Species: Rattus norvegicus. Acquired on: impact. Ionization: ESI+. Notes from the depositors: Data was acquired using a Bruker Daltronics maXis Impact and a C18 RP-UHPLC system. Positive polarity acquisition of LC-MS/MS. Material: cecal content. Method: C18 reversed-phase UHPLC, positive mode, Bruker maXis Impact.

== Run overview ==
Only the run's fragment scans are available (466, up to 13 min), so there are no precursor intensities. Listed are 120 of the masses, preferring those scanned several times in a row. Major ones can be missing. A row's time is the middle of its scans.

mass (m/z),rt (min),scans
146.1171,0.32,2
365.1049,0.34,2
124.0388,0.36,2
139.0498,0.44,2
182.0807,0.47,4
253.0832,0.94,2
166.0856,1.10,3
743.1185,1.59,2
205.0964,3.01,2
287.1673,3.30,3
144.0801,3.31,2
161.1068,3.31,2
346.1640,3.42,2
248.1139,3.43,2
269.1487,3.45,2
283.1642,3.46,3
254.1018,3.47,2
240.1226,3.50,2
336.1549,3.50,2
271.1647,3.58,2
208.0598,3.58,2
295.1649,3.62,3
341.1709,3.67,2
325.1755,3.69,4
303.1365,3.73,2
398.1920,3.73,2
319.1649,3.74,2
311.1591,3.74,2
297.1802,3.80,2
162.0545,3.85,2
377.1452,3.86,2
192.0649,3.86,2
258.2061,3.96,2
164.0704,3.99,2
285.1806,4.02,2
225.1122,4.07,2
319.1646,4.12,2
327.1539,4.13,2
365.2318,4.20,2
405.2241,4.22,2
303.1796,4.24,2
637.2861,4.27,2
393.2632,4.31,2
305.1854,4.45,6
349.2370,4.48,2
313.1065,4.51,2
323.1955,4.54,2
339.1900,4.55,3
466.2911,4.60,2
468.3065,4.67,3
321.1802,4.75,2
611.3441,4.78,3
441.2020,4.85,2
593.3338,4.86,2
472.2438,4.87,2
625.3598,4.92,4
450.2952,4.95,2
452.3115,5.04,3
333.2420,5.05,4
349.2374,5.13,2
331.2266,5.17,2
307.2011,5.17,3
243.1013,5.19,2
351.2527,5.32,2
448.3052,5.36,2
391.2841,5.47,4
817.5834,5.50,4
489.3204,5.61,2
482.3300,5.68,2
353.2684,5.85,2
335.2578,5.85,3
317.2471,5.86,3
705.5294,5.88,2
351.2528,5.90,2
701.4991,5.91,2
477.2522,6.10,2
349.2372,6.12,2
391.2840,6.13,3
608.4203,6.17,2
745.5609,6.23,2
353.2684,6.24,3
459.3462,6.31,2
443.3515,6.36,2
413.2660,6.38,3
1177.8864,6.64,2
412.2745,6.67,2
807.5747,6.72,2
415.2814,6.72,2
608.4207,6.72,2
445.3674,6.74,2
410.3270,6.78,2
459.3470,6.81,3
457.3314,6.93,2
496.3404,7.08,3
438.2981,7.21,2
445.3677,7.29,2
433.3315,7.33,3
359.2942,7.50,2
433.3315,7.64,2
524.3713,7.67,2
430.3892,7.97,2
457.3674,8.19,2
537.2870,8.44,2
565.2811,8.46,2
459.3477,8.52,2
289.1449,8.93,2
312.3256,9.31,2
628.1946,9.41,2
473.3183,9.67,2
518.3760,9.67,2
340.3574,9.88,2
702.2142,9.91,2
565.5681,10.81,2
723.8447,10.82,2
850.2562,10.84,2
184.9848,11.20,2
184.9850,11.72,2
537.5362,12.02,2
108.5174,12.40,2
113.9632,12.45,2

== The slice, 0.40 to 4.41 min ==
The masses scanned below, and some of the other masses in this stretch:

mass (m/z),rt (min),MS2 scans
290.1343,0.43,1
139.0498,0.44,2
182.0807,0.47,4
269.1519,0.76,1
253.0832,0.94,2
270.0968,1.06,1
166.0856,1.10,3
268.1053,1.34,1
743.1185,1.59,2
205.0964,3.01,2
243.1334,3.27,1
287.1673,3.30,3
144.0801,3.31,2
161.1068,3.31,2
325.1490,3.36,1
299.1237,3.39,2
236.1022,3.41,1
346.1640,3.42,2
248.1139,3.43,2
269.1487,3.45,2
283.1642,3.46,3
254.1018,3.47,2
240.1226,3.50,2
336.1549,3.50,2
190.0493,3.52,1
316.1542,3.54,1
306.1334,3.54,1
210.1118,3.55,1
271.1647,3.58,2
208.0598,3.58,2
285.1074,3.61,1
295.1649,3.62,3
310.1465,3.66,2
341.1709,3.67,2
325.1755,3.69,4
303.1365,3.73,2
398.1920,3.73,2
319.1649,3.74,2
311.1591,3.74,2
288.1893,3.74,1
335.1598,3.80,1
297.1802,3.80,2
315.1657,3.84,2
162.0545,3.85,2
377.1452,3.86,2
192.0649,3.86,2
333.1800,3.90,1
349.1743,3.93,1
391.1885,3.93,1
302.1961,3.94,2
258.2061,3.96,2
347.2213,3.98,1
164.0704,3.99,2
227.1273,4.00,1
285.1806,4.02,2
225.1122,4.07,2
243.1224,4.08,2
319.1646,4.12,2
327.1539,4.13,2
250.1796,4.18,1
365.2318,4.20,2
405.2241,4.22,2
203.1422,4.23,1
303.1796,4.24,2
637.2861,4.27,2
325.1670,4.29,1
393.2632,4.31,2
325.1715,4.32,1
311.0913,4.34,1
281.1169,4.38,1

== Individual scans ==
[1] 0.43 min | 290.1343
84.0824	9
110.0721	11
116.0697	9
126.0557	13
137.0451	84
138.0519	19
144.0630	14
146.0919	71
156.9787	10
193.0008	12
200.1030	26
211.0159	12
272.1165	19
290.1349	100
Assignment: By mass alone: 116.0697 C5H10NO2+.

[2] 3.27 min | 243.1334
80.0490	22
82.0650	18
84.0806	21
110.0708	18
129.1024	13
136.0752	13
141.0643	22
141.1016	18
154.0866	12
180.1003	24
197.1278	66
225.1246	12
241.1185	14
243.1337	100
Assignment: The ion is C11H19N2O4+. (p = 0.96).
Peak assignments: m/z 80.0490 C5H6N+; m/z 82.0650 C5H8N+; m/z 84.0806 C5H10N+; m/z 129.1024 C6H13N2O+; m/z 136.0752 C8H10NO+; m/z 141.1016 C7H13N2O+; m/z 154.0866 C8H12NO2+ loss of C3H7NO2; m/z 180.1003 C10H14NO2+ loss of CH5NO2; m/z 197.1278 C10H17N2O2+ loss of CH2O2; m/z 243.1337 C11H19N2O4+ precursor

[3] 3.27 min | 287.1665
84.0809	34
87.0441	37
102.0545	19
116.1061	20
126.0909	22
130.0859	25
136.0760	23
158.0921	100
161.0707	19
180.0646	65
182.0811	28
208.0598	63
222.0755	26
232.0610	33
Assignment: By mass alone: 87.0441 C4H7O2+, 84.0809 C5H10N+.

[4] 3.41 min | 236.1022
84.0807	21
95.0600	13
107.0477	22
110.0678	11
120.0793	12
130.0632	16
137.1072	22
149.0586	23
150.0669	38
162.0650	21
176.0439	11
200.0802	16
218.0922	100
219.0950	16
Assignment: Likely formula C11H13N3O3 ([M+H]+, ion C11H14N3O3+). (p = 0.95). Likely class: Carboxylic acids and derivatives.
Chance of each structure for C11H13N3O3 [M+H]+: 18% O=C(O)CCCNc1nc2ccc(O)cc2[nH]1 (in silico); 82% not listed
Peak assignments: m/z 84.0807 C5H10N+; m/z 95.0600 C5H7N2+; m/z 107.0477 C5H5N3+•; m/z 137.1072 C8H13N2+ loss of C3HNO3; m/z 149.0586 C9H9O2+ loss of C2H5N3O; m/z 150.0669 C9H10O2+•; m/z 162.0650 C8H8N3O+ loss of C3H6O2; m/z 176.0439 C8H6N3O2+ loss of C3H8O; m/z 200.0802 C11H10N3O+ loss of 2 H2O; m/z 218.0922 C11H12N3O2+ loss of H2O

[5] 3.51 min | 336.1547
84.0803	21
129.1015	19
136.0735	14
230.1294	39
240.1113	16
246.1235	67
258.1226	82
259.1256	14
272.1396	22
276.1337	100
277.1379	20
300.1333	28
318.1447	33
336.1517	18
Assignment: Likely formula C16H21N3O5 ([M+H]+, ion C16H22N3O5+). (p = 0.84).
Peak assignments: m/z 84.0803 C5H10N+; m/z 129.1015 C6H13N2O+; m/z 230.1294 C15H18O2+•; m/z 240.1113 C14H14N3O+; m/z 246.1235 C13H16N3O2+ loss of C3H6O3; m/z 258.1226 C14H16N3O2+ loss of C2H6O3; m/z 272.1396 C15H18N3O2+ loss of CH2O2 + H2O; m/z 276.1337 C14H18N3O3+ loss of C2H4O2; m/z 300.1333 C16H18N3O3+ loss of 2 H2O; m/z 318.1447 C16H20N3O4+ loss of H2O; m/z 336.1517 C16H22N3O5+ precursor

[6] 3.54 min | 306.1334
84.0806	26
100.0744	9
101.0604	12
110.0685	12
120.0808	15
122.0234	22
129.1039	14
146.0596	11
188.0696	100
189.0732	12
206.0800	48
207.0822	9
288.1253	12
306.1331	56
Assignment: The ion is C16H20NO5+. (p = 0.95).
Peak assignments: m/z 84.0806 C5H10N+; m/z 100.0744 C5H10NO+; m/z 120.0808 C8H10N+; m/z 122.0234 C6H4NO2+; m/z 146.0596 C9H8NO+; m/z 188.0696 C11H10NO2+; m/z 206.0800 C11H12NO3+; m/z 306.1331 C16H20NO5+ precursor

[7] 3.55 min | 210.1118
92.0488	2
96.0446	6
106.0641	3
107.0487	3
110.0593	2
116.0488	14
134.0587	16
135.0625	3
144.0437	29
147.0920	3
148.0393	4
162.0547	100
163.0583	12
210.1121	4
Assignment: The ion is C11H16NO3+. (p = 0.99).
Peak assignments: m/z 96.0446 C5H6NO+; m/z 116.0488 C8H6N+; m/z 134.0587 C8H8NO+ loss of C3H8O2; m/z 144.0437 C9H6NO+; m/z 162.0547 C9H8NO2+; m/z 210.1121 C11H16NO3+ precursor

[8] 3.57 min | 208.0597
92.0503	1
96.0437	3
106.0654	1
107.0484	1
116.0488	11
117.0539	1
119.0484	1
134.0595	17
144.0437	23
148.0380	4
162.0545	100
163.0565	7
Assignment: Level 3: related to the [M+H]+ ion of 2-oxo-1,2,3,4-tetrahydroquinoline-4-carboxylic acid, O=C1CC(C(=O)O)c2ccccc2N1, with +O (+15.9949 Da). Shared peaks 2, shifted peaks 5. Likely C10H9NO4, observed as [M+H]+. Reads as an extra oxygen (hydroxylated or oxidized form). Treat the relationship as a lead only.
Peak assignments: m/z 107.0484 C7H7O+; m/z 119.0484 C8H7O+ loss of C2H3NO3; m/z 134.0595 C8H8NO+ loss of C2H2O3; m/z 144.0437 C9H6NO+ loss of CH2O2 + H2O; m/z 148.0380 C8H6NO2+ loss of C2H4O2; m/z 162.0545 C9H8NO2+ loss of CH2O2

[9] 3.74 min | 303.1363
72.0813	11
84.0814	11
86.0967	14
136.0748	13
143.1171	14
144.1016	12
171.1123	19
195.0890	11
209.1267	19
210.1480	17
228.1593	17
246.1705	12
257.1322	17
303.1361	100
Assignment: Tentative formulas, best first: C13H23N2O4S+, score 0.48. By mass alone: 144.1016 C7H14NO2+, 86.0967 C5H12N+, 84.0814 C5H10N+, 72.0813 C4H10N+.

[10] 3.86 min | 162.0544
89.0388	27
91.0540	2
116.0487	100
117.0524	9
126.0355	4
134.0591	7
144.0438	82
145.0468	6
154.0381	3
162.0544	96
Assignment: Likely formula C9H7NO2 ([M+H]+, ion C9H8NO2+). (p = 0.98).
Chance of each structure for C9H7NO2 [M+H]+: 21% 2,4-Quinolinediol, Oc1cc(O)c2ccccc2n1; 6% 2,8-Quinolinediol, O=c1ccc2cccc(O)c2[nH]1; 4% quinoline-2,6-diol, Oc1ccc2nc(O)ccc2c1; 4% 7-hydroxy-1H-quinolin-2-one, O=c1ccc2ccc(O)cc2[nH]1; 65% not listed
Peak assignments: m/z 89.0388 C7H5+ loss of C2H3NO2; m/z 116.0487 C8H6N+ loss of CH2O2; m/z 134.0591 C8H8NO+ loss of CO; m/z 144.0438 C9H6NO+ loss of H2O; m/z 162.0544 C9H8NO2+ precursor

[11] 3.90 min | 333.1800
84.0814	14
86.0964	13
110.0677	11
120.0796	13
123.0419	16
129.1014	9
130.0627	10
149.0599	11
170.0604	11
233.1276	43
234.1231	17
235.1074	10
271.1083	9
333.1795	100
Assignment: Likely formula C18H24N2O4 ([M+H]+, ion C18H25N2O4+). A better scan would help confirm this. (p = 0.80).
Peak assignments: m/z 84.0814 C5H10N+; m/z 86.0964 C5H12N+; m/z 120.0796 C8H10N+; m/z 129.1014 C6H13N2O+; m/z 149.0599 C9H9O2+; m/z 170.0604 C11H8NO+; m/z 233.1276 C13H17N2O2+; m/z 234.1231 C14H18O3+•; m/z 235.1074 C12H15N2O3+ loss of C6H10O; m/z 271.1083 C15H15N2O3+

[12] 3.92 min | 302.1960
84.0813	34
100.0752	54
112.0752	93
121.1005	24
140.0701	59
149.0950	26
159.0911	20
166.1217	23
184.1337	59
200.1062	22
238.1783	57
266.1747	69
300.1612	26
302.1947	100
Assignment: Likely formula C15H27NO5 ([M+H]+, ion C15H28NO5+). (p = 0.84).
Peak assignments: m/z 84.0813 C5H10N+; m/z 100.0752 C5H10NO+; m/z 112.0752 C6H10NO+; m/z 121.1005 C9H13+; m/z 140.0701 C7H10NO2+; m/z 149.0950 C10H13O+; m/z 166.1217 C10H16NO+; m/z 200.1062 C13H14NO+; m/z 238.1783 C14H24NO2+ loss of CH2O2 + H2O; m/z 266.1747 C15H24NO3+ loss of 2 H2O; m/z 302.1947 C15H28NO5+ precursor

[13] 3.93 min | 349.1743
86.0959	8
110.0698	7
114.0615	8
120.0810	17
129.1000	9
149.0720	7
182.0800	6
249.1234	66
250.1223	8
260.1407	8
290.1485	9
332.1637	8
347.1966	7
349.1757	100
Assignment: By mass alone: 120.0810 C8H10N+, 86.0959 C5H12N+.

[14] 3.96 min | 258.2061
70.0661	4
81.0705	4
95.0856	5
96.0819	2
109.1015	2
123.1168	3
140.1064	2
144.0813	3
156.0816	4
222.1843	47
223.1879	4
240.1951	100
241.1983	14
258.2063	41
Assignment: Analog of swainsonine (OC1CN2CCCC(O)C2C1O); mass difference +84.0939, +C6H12. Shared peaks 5, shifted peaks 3. Ion C14H28NO3+, neutral C14H27NO3. The scaffold is a hypothesis.
Peak assignments: m/z 81.0705 C6H9+; m/z 222.1843 C14H24NO+ loss of 2 H2O; m/z 240.1951 C14H26NO2+ loss of H2O; m/z 258.2063 C14H28NO3+ precursor

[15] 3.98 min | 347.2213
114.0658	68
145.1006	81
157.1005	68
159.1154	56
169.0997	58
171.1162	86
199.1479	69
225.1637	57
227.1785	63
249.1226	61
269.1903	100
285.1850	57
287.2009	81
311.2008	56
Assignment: Likely formula C21H30O4 ([M+H]+, ion C21H31O4+). (p = 0.79).
Peak assignments: m/z 145.1006 C11H13+; m/z 157.1005 C12H13+; m/z 159.1154 C12H15+; m/z 169.0997 C13H13+; m/z 171.1162 C13H15+; m/z 199.1479 C15H19+; m/z 225.1637 C17H21+; m/z 227.1785 C17H23+; m/z 269.1903 C19H25O+ loss of C2H6O3; m/z 285.1850 C19H25O2+ loss of C2H6O2; m/z 287.2009 C19H27O2+ loss of C2H4O2; m/z 311.2008 C21H27O2+ loss of 2 H2O

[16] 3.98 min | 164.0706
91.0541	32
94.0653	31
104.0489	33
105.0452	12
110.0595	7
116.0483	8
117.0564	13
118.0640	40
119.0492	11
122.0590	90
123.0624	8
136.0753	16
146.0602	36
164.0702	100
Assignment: Likely formula C9H9NO2 ([M+H]+, ion C9H10NO2+). (p = 0.97).
Chance of each structure for C9H9NO2 [M+H]+: 25% O=C1CCc2cccc(O)c2N1; 11% 5-hydroxy-3,4-dihydro-2(1h)-quinolinone, O=C1CCc2c(O)cccc2N1; 6% O=C1CCc2cc(O)ccc2N1; 58% not listed
Peak assignments: m/z 91.0541 C7H7+ loss of C2H3NO2; m/z 94.0653 C6H8N+ loss of C3H2O2; m/z 104.0489 C7H6N+ loss of C2H4O2; m/z 110.0595 C6H8NO+ loss of C3H2O; m/z 116.0483 C8H6N+ loss of CH4O2; m/z 117.0564 C8H7N+•; m/z 118.0640 C8H8N+ loss of CH2O2; m/z 119.0492 C8H7O+ loss of CH3NO; m/z 122.0590 C7H8NO+ loss of C2H2O; m/z 136.0753 C8H10NO+ loss of CO; m/z 146.0602 C9H8NO+ loss of H2O; m/z 164.0702 C9H10NO2+ precursor

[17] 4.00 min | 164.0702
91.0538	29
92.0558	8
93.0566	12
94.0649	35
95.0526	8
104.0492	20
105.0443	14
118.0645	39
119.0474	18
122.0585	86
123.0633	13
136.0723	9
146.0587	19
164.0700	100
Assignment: Likely formula C9H9NO2 ([M+H]+, ion C9H10NO2+). (p = 0.97).
Chance of each structure for C9H9NO2 [M+H]+: 25% O=C1CCc2cccc(O)c2N1; 11% 5-hydroxy-3,4-dihydro-2(1h)-quinolinone, O=C1CCc2c(O)cccc2N1; 6% O=C1CCc2cc(O)ccc2N1; 58% not listed
Peak assignments: m/z 91.0538 C7H7+ loss of C2H3NO2; m/z 93.0566 C6H7N+•; m/z 94.0649 C6H8N+ loss of C3H2O2; m/z 104.0492 C7H6N+ loss of C2H4O2; m/z 118.0645 C8H8N+ loss of CH2O2; m/z 146.0587 C9H8NO+ loss of H2O; m/z 164.0700 C9H10NO2+ precursor

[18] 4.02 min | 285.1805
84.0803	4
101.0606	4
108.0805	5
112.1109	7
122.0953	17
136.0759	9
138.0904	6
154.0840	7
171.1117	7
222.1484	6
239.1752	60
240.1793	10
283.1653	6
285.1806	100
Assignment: Likely formula C14H24N2O4 ([M+H]+, ion C14H25N2O4+). (p = 0.73).
Chance of each structure for C14H24N2O4 [M+H]+: 20% CC(C)CC(N=CC=NC(CC(C)C)C(=O)O)C(=O)O; 5% CC(C)C(N=CCCC=NC(C(=O)O)C(C)C)C(=O)O (in silico); 75% not listed
Peak assignments: m/z 84.0803 C5H10N+; m/z 108.0805 C7H10N+; m/z 112.1109 C7H14N+; m/z 122.0953 C8H12N+; m/z 136.0759 C8H10NO+; m/z 138.0904 C8H12NO+; m/z 171.1117 C8H15N2O2+; m/z 222.1484 C13H20NO2+ loss of CH5NO2; m/z 239.1752 C13H23N2O2+ loss of CH2O2; m/z 285.1806 C14H25N2O4+ precursor

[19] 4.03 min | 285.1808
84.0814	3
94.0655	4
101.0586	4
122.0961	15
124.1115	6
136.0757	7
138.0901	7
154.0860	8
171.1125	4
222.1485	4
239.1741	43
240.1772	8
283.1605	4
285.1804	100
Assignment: The ion is C14H25N2O4+. (p = 0.96).
Peak assignments: m/z 84.0814 C5H10N+; m/z 94.0655 C6H8N+; m/z 101.0586 C5H9O2+; m/z 122.0961 C8H12N+; m/z 124.1115 C8H14N+; m/z 136.0757 C8H10NO+; m/z 138.0901 C8H12NO+; m/z 154.0860 C8H12NO2+; m/z 171.1125 C8H15N2O2+; m/z 222.1485 C13H20NO2+ loss of CH5NO2; m/z 239.1741 C13H23N2O2+ loss of CH2O2; m/z 285.1804 C14H25N2O4+ precursor

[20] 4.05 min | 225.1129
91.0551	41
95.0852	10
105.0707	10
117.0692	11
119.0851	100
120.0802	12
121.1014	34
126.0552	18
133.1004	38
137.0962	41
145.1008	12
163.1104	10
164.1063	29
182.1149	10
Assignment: By mass alone: 145.1008 C11H13+, 137.0962 C9H13O+, 133.1004 C10H13+, 121.1014 C9H13+, 120.0802 C8H10N+, 119.0851 C9H11+, 117.0692 C9H9+, 95.0852 C7H11+.

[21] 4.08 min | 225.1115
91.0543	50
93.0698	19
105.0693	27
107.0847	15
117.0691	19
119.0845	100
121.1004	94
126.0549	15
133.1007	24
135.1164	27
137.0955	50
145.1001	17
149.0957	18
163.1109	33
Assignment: The ion is C12H17O4+. (p = 1.00).
Peak assignments: m/z 91.0543 C7H7+; m/z 93.0698 C7H9+; m/z 105.0693 C8H9+; m/z 107.0847 C8H11+; m/z 117.0691 C9H9+; m/z 119.0845 C9H11+; m/z 121.1004 C9H13+; m/z 133.1007 C10H13+ loss of C2H4O4; m/z 135.1164 C10H15+ loss of C2H2O4; m/z 137.0955 C9H13O+ loss of C3H4O3; m/z 145.1001 C11H13+ loss of CH4O4; m/z 149.0957 C10H13O+ loss of C2H4O3; m/z 163.1109 C11H15O+ loss of CH2O3

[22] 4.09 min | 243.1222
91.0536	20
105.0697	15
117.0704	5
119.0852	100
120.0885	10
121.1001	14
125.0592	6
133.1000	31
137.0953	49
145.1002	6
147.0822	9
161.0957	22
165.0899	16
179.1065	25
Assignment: Likely formula C12H18O5 ([M+H]+, ion C12H19O5+). (p = 0.97).
Peak assignments: m/z 91.0536 C7H7+; m/z 105.0697 C8H9+; m/z 117.0704 C9H9+; m/z 119.0852 C9H11+; m/z 121.1001 C9H13+; m/z 125.0592 C7H9O2+; m/z 133.1000 C10H13+; m/z 137.0953 C9H13O+; m/z 145.1002 C11H13+; m/z 161.0957 C11H13O+; m/z 165.0899 C10H13O2+ loss of C2H6O3; m/z 179.1065 C11H15O2+ loss of CH2O2 + H2O

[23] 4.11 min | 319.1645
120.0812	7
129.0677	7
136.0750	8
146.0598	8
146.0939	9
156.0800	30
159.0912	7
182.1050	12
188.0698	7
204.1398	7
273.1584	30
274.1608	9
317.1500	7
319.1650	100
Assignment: Likely formula C17H22N2O4 ([M+H]+, ion C17H23N2O4+). (p = 0.78).
Peak assignments: m/z 120.0812 C8H10N+; m/z 136.0750 C8H10NO+; m/z 146.0598 C9H8NO+; m/z 156.0800 C11H10N+; m/z 159.0912 C10H11N2+; m/z 182.1050 C9H14N2O2+•; m/z 188.0698 C11H10NO2+; m/z 273.1584 C16H21N2O2+ loss of CH2O2; m/z 319.1650 C17H23N2O4+ precursor

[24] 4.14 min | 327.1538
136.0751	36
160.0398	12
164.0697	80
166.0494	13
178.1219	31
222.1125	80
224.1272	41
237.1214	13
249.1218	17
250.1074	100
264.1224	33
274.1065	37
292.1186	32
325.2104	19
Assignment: Best ion formula, uncertain: C15H23N2O6+. (p = 0.77).
Peak assignments: m/z 136.0751 C8H10NO+; m/z 164.0697 C9H10NO2+; m/z 166.0494 C8H8NO3+; m/z 178.1219 C11H16NO+; m/z 222.1125 C12H16NO3+; m/z 224.1272 C12H18NO3+; m/z 237.1214 C12H17N2O3+ loss of C3H6O3; m/z 249.1218 C13H17N2O3+ loss of C2H6O3; m/z 250.1074 C13H16NO4+ loss of C2H7NO2; m/z 264.1224 C14H18NO4+ loss of CH5NO2; m/z 274.1065 C15H16NO4+ loss of 2 H2O + NH3; m/z 292.1186 C15H18NO5+ loss of H2O + NH3

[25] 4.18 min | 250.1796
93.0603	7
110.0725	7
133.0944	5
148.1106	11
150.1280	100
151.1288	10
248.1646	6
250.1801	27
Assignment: The ion is C15H24NO2+. (p = 0.96).
Peak assignments: m/z 148.1106 C10H14N+; m/z 150.1280 C10H16N+; m/z 250.1801 C15H24NO2+ precursor

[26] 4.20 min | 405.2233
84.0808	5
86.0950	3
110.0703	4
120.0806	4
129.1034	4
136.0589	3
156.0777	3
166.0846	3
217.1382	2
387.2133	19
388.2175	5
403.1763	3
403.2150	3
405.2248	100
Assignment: Precursor loses H2O to 387.2133. By mass alone: 120.0806 C8H10N+, 110.0703 C5H8N3+, 84.0808 C5H10N+.

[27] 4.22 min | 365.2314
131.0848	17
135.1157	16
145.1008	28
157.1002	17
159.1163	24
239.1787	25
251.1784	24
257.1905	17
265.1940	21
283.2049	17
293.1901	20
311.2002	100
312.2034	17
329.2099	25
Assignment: Likely formula C21H32O5 ([M+H]+, ion C21H33O5+). (p = 0.84).
Chance of each structure for C21H32O5 [M+H]+: 27% 3a,11b,21-Trihydroxy-20-oxo-5b-pregnan-18-al, CC12CCC(O)CC1CCC1C2C(O)CC2(C=O)C(C(=O)CO)CCC12; 16% Tetrahydrocortisone, CC12CCC(O)CC1CCC1C2C(=O)CC2(C)C1CCC2(O)C(=O)CO; 5% Tetrahydroaldosterone, CC12CCC(O)CC1CCC1C2C2CC3(C(O)O2)C(C(=O)CO)CCC13; 52% not listed
Peak assignments: m/z 131.0848 C10H11+; m/z 135.1157 C10H15+; m/z 145.1008 C11H13+; m/z 157.1002 C12H13+; m/z 159.1163 C12H15+; m/z 239.1787 C18H23+; m/z 251.1784 C19H23+; m/z 257.1905 C18H25O+; m/z 265.1940 C20H25+; m/z 283.2049 C20H27O+; m/z 293.1901 C21H25O+; m/z 311.2002 C21H27O2+ loss of 3 H2O; m/z 329.2099 C21H29O3+ loss of 2 H2O

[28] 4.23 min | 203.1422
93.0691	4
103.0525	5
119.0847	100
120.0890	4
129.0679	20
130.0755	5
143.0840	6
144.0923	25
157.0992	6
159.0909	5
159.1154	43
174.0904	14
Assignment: The ion is C14H19O+. (p = 0.99).
Peak assignments: m/z 93.0691 C7H9+; m/z 119.0847 C9H11+ loss of C5H8O; m/z 144.0923 C11H12+•; m/z 159.1154 C12H15+ loss of C2H4O

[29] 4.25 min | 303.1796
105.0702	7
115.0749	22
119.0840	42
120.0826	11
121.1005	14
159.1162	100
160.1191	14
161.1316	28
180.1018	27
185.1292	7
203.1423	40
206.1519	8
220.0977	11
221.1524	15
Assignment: By mass alone: 121.1005 C9H13+, 105.0702 C8H9+.

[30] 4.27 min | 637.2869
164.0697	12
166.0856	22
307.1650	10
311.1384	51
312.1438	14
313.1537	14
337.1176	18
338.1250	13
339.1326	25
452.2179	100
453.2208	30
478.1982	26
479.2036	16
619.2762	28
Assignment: Likely formula C33H40N4O9 ([M+H]+, ion C33H41N4O9+). (p = 0.94).
Chance of each structure for C33H40N4O9 [M+H]+: 6% CC1=C(CCC(=O)O)C(=Cc2[nH]c(CC3NC(=O)C(C(O)CO)=C3C)c(C)c2CCC(=O)O)N=C1C=C1NC(=O)C(C)=C1CCO (in silico); 4% Cc1c(C=O)[nH]c(Cc2[nH]c3c(c2C)C(=O)C(C(=O)O)C3c2[nH]c(CC3NC(=O)C(CO)C3C)c(C)c2CCC(=O)O)c1CCO (in silico); 90% not listed
Peak assignments: m/z 164.0697 C9H10NO2+; m/z 166.0856 C9H12NO2+; m/z 307.1650 C16H23N2O4+; m/z 311.1384 C18H19N2O3+; m/z 313.1537 C18H21N2O3+; m/z 337.1176 C19H17N2O4+; m/z 338.1250 C19H18N2O4+•; m/z 339.1326 C19H19N2O4+; m/z 479.2036 C28H31O7+; m/z 619.2762 C33H39N4O8+ loss of H2O

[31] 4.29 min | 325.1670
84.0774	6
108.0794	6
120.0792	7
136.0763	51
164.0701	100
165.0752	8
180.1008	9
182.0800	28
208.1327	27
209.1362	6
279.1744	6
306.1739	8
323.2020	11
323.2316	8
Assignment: Tentative formulas, best first: C17H26ClN2O2+, score 0.09.

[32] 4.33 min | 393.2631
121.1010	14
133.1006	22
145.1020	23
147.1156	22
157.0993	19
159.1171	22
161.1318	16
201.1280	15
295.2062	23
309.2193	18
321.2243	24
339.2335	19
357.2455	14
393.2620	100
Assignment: The ion is C23H37O5+.

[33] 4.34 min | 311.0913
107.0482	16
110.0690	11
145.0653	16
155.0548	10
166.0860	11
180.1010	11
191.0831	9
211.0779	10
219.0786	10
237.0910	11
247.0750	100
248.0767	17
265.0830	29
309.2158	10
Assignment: The ion is C18H15O5+. (p = 0.97).
Peak assignments: m/z 107.0482 C7H7O+; m/z 219.0786 C16H11O+ loss of C2H4O4; m/z 237.0910 C16H13O2+ loss of C2H2O3; m/z 247.0750 C17H11O2+ loss of CH2O2 + H2O

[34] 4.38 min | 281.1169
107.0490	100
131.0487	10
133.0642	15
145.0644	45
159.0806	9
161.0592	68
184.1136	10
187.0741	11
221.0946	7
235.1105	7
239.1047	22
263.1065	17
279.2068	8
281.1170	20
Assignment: The ion is C18H17O3+. (p = 1.00).
Peak assignments: m/z 107.0490 C7H7O+; m/z 131.0487 C9H7O+; m/z 133.0642 C9H9O+; m/z 145.0644 C10H9O+; m/z 159.0806 C11H11O+; m/z 161.0592 C10H9O2+; m/z 187.0741 C12H11O2+ loss of C6H6O; m/z 221.0946 C16H13O+ loss of C2H4O2; m/z 235.1105 C17H15O+ loss of CH2O2; m/z 239.1047 C16H15O2+ loss of C2H2O; m/z 263.1065 C18H15O2+ loss of H2O; m/z 281.1170 C18H17O3+ precursor

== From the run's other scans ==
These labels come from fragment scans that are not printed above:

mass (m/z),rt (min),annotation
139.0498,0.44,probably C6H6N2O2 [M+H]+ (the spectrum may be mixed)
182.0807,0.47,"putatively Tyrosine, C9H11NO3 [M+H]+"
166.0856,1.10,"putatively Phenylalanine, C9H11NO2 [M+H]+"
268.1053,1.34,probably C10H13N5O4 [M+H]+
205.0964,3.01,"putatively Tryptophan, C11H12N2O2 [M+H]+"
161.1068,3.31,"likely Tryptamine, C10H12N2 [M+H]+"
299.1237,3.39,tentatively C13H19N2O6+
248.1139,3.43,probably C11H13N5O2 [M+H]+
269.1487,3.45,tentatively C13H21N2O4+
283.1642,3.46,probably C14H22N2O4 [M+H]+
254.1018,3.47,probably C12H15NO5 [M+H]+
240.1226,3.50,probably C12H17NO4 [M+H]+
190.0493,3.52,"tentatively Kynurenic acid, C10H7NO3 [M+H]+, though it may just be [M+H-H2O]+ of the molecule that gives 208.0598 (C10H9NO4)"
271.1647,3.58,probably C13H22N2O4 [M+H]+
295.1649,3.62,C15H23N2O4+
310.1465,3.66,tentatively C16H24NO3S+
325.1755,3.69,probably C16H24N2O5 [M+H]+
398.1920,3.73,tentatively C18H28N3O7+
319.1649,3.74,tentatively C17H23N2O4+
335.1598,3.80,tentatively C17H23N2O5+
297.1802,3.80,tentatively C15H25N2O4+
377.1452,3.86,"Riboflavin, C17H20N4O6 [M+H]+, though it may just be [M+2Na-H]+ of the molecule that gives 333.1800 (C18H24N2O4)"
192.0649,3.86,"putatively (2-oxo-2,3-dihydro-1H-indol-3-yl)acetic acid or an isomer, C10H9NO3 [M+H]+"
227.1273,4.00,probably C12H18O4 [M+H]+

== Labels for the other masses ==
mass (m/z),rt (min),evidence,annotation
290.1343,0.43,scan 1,not assigned
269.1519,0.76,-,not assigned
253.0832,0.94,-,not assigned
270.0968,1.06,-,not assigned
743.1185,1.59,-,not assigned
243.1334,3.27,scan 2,C11H19N2O4+
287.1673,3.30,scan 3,not assigned
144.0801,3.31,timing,probably [M+H-NH3]+ of the molecule that gives 161.1068 (likely Tryptamine)
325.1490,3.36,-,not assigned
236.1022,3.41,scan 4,probably C11H13N3O3 [M+H]+
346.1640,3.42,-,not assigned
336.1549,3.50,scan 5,probably C16H21N3O5 [M+H]+
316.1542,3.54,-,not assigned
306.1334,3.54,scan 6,C16H20NO5+
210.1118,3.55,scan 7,C11H16NO3+
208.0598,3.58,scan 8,probably C10H9NO4 [M+H]+
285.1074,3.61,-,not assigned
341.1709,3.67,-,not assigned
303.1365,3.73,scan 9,not assigned
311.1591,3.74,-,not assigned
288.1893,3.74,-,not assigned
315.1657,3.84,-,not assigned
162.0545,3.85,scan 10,probably C9H7NO2 [M+H]+
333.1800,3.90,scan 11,probably C18H24N2O4 [M+H]+
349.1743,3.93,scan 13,not assigned
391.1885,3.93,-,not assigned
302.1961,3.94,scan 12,probably C15H27NO5 [M+H]+
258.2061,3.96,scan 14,C14H28NO3+
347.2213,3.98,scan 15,probably C21H30O4 [M+H]+
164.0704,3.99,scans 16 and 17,probably C9H9NO2 [M+H]+
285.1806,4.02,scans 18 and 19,probably C14H24N2O4 [M+H]+
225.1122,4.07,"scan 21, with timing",probably [M+H-H2O]+ of the molecule that gives 243.1224 (C12H18O5)
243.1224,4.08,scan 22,probably C12H18O5 [M+H]+
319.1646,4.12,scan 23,probably C17H22N2O4 [M+H]+
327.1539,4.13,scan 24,tentatively C15H23N2O6+
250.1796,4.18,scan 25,C15H24NO2+
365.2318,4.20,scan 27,probably C21H32O5 [M+H]+
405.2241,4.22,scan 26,not assigned
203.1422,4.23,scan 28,C14H19O+
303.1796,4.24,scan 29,not assigned
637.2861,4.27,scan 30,probably C33H40N4O9 [M+H]+
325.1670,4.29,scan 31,not assigned
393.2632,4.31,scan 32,probably C23H37O5+
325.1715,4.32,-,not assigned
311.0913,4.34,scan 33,C18H15O5+
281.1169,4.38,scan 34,C18H17O3+

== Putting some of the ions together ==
- At 3.31 min, 2 masses probably come from one molecule, likely Tryptamine (C10H12N2): 161.1068 [M+H]+ and 144.0801 [M+H-NH3]+.
- At 4.08 min, 2 masses probably come from one molecule, C12H18O5: 243.1224 [M+H]+ and 225.1122 [M+H-H2O]+.